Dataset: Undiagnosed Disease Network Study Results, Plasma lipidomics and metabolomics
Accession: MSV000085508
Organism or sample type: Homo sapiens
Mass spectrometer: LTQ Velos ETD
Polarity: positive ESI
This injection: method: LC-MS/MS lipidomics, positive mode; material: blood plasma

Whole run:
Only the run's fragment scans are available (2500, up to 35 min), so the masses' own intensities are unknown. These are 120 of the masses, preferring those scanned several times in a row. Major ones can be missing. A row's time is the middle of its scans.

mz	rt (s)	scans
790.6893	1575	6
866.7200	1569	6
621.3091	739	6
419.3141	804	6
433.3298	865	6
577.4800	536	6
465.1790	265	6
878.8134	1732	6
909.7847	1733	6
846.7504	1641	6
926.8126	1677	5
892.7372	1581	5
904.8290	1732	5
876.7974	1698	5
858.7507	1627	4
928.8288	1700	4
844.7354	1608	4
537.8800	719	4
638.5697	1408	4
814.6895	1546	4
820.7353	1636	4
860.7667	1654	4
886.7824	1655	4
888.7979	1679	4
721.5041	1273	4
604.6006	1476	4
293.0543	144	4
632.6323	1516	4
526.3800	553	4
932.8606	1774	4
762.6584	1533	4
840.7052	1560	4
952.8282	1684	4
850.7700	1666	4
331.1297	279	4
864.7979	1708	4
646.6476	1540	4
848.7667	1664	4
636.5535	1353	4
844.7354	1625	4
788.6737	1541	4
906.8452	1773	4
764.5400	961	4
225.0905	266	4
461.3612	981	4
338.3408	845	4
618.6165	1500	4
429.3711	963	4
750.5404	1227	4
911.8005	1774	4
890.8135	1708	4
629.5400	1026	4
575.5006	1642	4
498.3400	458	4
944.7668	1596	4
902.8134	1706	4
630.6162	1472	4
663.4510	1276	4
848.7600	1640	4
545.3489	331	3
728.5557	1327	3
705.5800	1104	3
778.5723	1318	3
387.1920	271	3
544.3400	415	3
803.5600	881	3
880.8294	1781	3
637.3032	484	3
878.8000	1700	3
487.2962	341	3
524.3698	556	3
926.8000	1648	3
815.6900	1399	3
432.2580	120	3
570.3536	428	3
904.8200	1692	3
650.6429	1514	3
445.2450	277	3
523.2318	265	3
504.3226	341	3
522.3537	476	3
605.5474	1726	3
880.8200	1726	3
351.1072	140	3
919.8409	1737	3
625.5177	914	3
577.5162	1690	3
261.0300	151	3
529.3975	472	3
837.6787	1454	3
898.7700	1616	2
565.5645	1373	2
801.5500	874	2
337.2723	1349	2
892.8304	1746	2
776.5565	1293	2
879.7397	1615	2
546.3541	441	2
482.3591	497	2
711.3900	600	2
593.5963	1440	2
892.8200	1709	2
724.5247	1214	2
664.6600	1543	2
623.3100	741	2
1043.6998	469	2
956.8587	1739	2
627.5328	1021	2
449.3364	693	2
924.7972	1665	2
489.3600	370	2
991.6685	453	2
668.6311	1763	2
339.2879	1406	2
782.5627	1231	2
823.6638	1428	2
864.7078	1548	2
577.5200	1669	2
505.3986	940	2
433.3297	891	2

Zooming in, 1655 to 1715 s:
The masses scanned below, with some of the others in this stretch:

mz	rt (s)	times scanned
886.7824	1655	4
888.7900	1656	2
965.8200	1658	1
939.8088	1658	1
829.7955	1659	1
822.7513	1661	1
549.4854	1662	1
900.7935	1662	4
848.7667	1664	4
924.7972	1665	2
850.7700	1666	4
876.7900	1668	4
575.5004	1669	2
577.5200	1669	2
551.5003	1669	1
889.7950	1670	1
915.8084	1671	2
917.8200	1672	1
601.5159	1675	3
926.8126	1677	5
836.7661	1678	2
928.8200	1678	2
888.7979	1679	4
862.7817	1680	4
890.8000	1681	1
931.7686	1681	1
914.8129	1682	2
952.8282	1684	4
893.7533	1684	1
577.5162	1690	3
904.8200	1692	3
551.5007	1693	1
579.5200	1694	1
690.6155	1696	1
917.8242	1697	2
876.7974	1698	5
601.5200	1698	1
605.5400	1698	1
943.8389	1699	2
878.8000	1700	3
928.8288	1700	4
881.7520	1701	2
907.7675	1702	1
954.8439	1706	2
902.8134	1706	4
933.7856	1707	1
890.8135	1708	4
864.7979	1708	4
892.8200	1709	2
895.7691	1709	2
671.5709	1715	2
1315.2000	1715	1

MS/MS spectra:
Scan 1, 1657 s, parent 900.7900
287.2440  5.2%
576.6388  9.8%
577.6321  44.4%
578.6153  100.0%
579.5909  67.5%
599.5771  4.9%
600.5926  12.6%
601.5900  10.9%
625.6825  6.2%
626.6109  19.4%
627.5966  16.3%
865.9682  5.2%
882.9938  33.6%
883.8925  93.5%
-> Best ion formula, uncertain: C57H104NO6+. What was isolated is the M+2 isotope of that ion.

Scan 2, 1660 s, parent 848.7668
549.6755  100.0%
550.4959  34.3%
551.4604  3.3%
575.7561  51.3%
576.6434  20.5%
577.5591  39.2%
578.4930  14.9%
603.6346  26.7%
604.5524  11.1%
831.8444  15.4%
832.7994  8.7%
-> Ion formula C53H102NO6+; adduct and structure open. A better scan would help confirm this.

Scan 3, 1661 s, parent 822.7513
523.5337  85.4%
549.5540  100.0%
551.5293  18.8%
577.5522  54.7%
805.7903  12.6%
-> Best ion formula, uncertain: C51H100NO6+. A better scan would help confirm this.

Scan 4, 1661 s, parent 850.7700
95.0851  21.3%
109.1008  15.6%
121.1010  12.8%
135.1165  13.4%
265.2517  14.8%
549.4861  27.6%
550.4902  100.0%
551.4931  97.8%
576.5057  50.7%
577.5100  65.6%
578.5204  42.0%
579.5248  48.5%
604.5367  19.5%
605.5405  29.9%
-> Best ion formula, uncertain: C53H102NO6+. What was isolated is the M+2 isotope of that ion.

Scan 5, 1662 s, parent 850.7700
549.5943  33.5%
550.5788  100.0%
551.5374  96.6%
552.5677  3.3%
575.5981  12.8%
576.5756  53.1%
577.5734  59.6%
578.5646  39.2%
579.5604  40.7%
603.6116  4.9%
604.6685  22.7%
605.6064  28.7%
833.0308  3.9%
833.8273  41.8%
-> Best ion formula, uncertain: C53H102NO6+. What was isolated is the M+2 isotope of that ion.

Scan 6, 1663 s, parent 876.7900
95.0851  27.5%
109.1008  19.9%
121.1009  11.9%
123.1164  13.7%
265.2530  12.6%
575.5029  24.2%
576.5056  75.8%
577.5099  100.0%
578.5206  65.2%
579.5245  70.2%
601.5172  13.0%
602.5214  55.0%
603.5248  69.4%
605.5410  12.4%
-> Best ion formula, uncertain: C55H104NO6+. What was isolated is the M+2 isotope of that ion.

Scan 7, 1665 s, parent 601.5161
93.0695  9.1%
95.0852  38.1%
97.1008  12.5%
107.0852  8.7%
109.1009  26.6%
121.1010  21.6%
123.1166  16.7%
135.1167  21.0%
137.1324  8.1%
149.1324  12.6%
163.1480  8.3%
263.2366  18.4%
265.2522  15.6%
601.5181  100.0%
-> C39H69O4+; most likely C39H70O5 as [M+H-H2O]+. No structure assigned.
Peak formulas, by exact mass:
93.0695: C7H9+
95.0852: C7H11+
97.1008: C7H13+
107.0852: C8H11+
109.1009: C8H13+
121.1010: C9H13+
123.1166: C9H15+
135.1167: C10H15+
137.1324: C10H17+
149.1324: C11H17+
163.1480: C12H19+
263.2366: C18H31O+
265.2522: C18H33O+
601.5181: C39H69O4+ (precursor)

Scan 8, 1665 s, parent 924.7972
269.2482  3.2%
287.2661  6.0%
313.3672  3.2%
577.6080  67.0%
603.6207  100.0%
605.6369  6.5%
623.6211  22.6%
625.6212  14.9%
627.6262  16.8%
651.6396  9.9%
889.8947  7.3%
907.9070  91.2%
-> Ion formula C59H106NO6+; adduct and structure open. A better scan would help confirm this.

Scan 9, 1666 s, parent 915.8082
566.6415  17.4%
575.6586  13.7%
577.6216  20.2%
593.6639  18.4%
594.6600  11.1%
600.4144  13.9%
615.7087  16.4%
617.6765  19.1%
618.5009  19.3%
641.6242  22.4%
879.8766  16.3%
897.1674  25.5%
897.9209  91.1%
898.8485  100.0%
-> Best ion formula, uncertain: C57H107N2O6+. This ion alone may not settle the call.

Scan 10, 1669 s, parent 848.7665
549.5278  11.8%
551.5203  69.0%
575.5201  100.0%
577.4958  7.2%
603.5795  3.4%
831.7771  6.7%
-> Ion formula C53H102NO6+; adduct and structure open. A better scan would help confirm this.

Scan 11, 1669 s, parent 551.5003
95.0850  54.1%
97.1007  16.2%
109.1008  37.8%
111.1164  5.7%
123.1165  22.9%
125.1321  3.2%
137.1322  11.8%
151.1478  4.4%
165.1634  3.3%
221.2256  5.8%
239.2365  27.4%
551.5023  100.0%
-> Ion formula C35H67O4+; adduct and structure open. Class: Glycerolipids.
Peak formulas, by exact mass:
95.0850: C7H11+
97.1007: C7H13+
109.1008: C8H13+
111.1164: C8H15+
123.1165: C9H15+
125.1321: C9H17+
137.1322: C10H17+
151.1478: C11H19+
165.1634: C12H21+
221.2256: C16H29+
239.2365: C16H31O+
551.5023: C35H67O4+ (precursor)

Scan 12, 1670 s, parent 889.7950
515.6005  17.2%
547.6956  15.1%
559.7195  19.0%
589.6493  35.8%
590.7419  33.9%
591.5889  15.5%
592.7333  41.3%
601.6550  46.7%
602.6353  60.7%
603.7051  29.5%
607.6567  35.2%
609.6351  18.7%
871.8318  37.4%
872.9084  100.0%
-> Ion formula C55H105N2O6+; adduct and structure open. This ion alone may not settle the call.

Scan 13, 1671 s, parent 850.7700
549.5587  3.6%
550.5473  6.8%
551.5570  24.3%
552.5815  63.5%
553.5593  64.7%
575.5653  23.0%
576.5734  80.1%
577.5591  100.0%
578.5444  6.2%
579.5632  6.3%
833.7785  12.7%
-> Best ion formula, uncertain: C53H102NO6+. What was isolated is the M+2 isotope of that ion.

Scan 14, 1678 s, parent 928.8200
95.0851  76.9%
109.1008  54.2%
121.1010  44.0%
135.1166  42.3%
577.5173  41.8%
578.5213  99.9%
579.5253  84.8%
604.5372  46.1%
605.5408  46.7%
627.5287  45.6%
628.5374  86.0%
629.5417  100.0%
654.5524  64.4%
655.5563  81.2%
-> Ion formula C59H108NO6+; adduct and structure open. What was isolated is the M+2 isotope of that ion.

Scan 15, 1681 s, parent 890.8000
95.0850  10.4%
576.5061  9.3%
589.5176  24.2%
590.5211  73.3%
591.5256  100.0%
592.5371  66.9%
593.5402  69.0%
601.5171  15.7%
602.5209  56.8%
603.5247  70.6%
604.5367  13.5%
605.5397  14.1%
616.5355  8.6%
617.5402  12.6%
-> Ion formula C56H106NO6+; adduct and structure open. What was isolated is the M+2 isotope of that ion.

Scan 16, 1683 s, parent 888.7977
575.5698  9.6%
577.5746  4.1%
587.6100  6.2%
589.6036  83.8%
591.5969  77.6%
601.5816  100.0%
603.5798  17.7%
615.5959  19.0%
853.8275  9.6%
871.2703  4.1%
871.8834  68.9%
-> Best ion formula, uncertain: C56H106NO6+. A better scan would help confirm this.

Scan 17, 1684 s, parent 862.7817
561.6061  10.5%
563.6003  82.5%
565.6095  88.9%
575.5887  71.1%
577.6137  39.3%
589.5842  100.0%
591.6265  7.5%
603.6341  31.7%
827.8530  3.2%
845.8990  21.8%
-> Ion formula C54H104NO6+; adduct and structure open. A better scan would help confirm this.

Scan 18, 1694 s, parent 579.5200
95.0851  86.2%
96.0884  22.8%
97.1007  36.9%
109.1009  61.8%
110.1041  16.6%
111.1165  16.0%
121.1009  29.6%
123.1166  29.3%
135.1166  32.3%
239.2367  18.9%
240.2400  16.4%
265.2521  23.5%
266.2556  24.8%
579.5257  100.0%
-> By mass alone: 135.1166 C10H15+, 123.1166 C9H15+, 121.1009 C9H13+, 111.1165 C8H15+, 109.1009 C8H13+, 97.1007 C7H13+, 95.0851 C7H11+.

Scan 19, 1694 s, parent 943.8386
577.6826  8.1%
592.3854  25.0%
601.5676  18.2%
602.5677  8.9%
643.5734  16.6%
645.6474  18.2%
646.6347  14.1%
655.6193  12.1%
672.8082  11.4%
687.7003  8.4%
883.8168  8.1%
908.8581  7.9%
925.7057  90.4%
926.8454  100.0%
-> Best ion formula, uncertain: C59H111N2O6+. This ion alone may not settle the call.

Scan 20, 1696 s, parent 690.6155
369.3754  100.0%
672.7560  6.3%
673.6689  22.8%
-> Best ion formula, uncertain: C47H80NO2+. A better scan would help confirm this.

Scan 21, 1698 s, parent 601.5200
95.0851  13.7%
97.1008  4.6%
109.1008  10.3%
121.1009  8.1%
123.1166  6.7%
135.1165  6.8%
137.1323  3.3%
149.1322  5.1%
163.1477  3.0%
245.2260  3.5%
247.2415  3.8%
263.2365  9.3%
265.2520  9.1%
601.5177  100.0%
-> C39H69O4+; most likely C39H70O5 as [M+H-H2O]+. No structure assigned.
Peak formulas, by exact mass:
95.0851: C7H11+
97.1008: C7H13+
109.1008: C8H13+
121.1009: C9H13+
123.1166: C9H15+
135.1165: C10H15+
137.1323: C10H17+
149.1322: C11H17+
163.1477: C12H19+
245.2260: C18H29+
247.2415: C18H31+
263.2365: C18H31O+
265.2520: C18H33O+
601.5177: C39H69O4+ (precursor)

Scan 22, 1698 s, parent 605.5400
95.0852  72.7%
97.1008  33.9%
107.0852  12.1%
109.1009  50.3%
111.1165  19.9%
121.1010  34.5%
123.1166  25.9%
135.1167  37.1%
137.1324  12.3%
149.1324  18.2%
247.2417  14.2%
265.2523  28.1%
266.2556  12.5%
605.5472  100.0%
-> Candidate ion formulas, none certain: C41H69N2O+, score 0.14. By mass alone: 149.1324 C11H17+, 137.1324 C10H17+, 135.1167 C10H15+, 123.1166 C9H15+, 121.1010 C9H13+, 111.1165 C8H15+, 109.1009 C8H13+, 107.0852 C8H11+, 97.1008 C7H13+, 95.0852 C7H11+.

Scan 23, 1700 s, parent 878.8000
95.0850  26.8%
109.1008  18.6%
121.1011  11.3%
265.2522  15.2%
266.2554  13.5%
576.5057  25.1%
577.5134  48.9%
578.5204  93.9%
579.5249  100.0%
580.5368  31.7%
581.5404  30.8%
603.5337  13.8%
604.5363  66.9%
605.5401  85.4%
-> By mass alone: 121.1011 C9H13+, 109.1008 C8H13+, 95.0850 C7H11+.

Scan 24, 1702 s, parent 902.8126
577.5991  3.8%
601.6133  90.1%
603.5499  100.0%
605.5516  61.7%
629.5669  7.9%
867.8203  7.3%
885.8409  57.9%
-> Ion formula C57H108NO6+; adduct and structure open.

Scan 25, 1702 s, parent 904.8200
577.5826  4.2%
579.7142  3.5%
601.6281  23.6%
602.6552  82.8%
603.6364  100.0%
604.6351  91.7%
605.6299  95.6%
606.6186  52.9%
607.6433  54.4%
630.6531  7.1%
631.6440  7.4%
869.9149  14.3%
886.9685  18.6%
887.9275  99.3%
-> Ion formula C57H108NO6+; adduct and structure open. What was isolated is the M+2 isotope of that ion.

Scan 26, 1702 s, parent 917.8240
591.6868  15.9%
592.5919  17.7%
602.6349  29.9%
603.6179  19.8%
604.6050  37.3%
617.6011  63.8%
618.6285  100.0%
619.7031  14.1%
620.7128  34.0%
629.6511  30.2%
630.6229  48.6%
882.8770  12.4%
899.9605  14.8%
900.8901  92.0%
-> Best ion formula, uncertain: C57H109N2O6+. This ion alone may not settle the call.

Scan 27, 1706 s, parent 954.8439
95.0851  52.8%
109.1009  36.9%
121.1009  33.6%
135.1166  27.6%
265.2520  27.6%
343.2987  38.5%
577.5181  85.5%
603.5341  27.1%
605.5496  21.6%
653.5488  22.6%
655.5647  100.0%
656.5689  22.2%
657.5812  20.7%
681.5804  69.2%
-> Level 3: TG 58:5 | C61H108O6 | [M+NH4]+.
Peak formulas, by exact mass:
95.0851: C7H11+
109.1009: C8H13+
121.1009: C9H13+
135.1166: C10H15+
265.2520: C18H33O+
343.2987: C24H39O+
577.5181: C37H69O4+
603.5341: C39H71O4+
605.5496: C39H73O4+
653.5488: C43H73O4+
655.5647: C43H75O4+
657.5812: C43H77O4+
681.5804: C45H77O4+

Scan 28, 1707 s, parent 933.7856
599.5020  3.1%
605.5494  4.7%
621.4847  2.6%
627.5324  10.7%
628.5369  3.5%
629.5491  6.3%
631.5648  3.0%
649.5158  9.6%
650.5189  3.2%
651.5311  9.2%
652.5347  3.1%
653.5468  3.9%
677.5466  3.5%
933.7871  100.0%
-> Best ion formula, uncertain: C59H106NaO6+.
Peak formulas, by exact mass:
605.5494: C39H73O4+
621.4847: C39H66NaO4+
649.5158: C41H70NaO4+
677.5466: C43H74NaO4+
933.7871: C59H106NaO6+ (precursor)

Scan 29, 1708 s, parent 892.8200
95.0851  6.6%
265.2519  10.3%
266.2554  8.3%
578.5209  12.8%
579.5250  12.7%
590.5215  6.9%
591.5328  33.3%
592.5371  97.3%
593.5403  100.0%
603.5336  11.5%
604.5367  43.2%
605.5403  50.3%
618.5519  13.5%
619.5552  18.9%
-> Ion formula C56H108NO6+; adduct and structure open. What was isolated is the M+2 isotope of that ion.

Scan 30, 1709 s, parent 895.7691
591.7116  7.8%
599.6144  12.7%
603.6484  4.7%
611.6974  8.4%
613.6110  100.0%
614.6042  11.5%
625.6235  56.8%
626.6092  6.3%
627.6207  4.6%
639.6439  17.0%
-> C56H104NaO6+; most likely C56H104O6 as [M+Na]+. No structure assigned. Class: Glycerolipids. A better scan would help confirm this.
Peak formulas, by exact mass:
613.6110: C39H81O4+
625.6235: C42H82NaO+
639.6439: C45H83O+

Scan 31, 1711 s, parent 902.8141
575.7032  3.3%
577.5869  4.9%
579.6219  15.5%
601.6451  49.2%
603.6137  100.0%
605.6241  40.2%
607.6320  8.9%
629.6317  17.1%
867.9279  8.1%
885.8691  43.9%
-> Ion formula C57H108NO6+; adduct and structure open.

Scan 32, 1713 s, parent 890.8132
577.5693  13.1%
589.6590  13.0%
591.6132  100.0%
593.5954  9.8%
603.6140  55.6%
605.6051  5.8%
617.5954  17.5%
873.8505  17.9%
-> Elutes with scan 30, and together they fit one molecule, C56H104O6, as [M+Na]+ there and [M+NH4]+ here. So this ion is probably C56H108NO6+.

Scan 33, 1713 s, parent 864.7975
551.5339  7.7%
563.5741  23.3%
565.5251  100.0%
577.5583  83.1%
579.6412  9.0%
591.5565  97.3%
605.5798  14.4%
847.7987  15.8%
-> Ion formula C54H106NO6+; adduct and structure open. A better scan would help confirm this.

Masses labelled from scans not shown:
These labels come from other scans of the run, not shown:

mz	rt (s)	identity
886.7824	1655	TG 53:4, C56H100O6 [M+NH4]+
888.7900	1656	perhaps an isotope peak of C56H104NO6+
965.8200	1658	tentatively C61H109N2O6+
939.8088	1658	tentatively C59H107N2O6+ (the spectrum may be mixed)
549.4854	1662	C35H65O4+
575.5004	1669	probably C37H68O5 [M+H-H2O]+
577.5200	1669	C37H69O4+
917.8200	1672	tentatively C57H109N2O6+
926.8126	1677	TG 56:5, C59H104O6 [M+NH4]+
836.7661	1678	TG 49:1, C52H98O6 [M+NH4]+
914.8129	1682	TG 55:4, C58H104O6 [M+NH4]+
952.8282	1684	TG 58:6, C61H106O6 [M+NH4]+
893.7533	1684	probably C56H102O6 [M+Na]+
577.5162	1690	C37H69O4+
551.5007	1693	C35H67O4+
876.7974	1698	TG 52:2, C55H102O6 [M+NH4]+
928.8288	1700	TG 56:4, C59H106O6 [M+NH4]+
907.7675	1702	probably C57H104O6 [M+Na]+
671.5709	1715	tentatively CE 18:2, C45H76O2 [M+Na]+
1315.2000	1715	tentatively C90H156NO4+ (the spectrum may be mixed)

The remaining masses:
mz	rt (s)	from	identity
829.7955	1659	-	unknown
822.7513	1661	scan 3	tentatively C51H100NO6+
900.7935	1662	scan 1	perhaps an isotope peak of C57H104NO6+
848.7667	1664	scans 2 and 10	probably C53H102NO6+
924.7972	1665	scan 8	probably C59H106NO6+
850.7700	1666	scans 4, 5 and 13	perhaps an isotope peak of C53H102NO6+
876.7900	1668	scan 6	perhaps an isotope peak of C55H104NO6+
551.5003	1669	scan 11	C35H67O4+
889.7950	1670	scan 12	probably C55H105N2O6+
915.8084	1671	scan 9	tentatively C57H107N2O6+
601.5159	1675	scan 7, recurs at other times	probably C39H70O5 [M+H-H2O]+ (perhaps background, or a peak's tail)
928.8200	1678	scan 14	perhaps an isotope peak of C59H108NO6+
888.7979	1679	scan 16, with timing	probably [M+NH4]+ of the molecule that gives 893.7533 (C56H102O6)
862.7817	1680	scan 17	probably C54H104NO6+
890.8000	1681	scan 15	perhaps an isotope peak of C56H106NO6+
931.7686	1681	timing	probably [M+Na]+ of the molecule that gives 926.8126 (TG 56:5)
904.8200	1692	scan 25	perhaps an isotope peak of C57H108NO6+
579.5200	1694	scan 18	unknown
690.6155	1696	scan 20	tentatively C47H80NO2+
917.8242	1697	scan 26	tentatively C57H109N2O6+
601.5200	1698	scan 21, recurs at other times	probably C39H70O5 [M+H-H2O]+ (perhaps background, or a peak's tail)
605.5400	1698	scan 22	unknown
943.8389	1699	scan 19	tentatively C59H111N2O6+
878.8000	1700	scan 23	unknown
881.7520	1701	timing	probably [M+Na]+ of the molecule that gives 876.7974 (TG 52:2)
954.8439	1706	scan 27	TG 58:5, C61H108O6 [M+NH4]+
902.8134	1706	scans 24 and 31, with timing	probably [M+NH4]+ of the molecule that gives 907.7675 (C57H104O6)
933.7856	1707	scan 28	tentatively C59H106NaO6+
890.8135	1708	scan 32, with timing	probably [M+NH4]+ of the molecule that gives 895.7691 (C56H104O6)
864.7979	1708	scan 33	probably C54H106NO6+
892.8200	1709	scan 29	perhaps an isotope peak of C56H108NO6+
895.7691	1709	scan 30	probably C56H104O6 [M+Na]+

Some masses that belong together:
- At 1677 s, 2 masses probably come from one molecule, TG 56:5 (C59H104O6): 926.8126 [M+NH4]+ and 931.7686 [M+Na]+.
- At 1684 s, 2 masses probably come from one molecule, C56H102O6: 893.7533 [M+Na]+ and 888.7979 [M+NH4]+.
- At 1698 s, 2 masses probably come from one molecule, TG 52:2 (C55H102O6): 876.7974 [M+NH4]+ and 881.7520 [M+Na]+.
- At 1702 s, 2 masses probably come from one molecule, C57H104O6: 907.7675 [M+Na]+ and 902.8134 [M+NH4]+.
- At 1709 s, 2 masses probably come from one molecule, C56H104O6: 895.7691 [M+Na]+ and 890.8135 [M+NH4]+.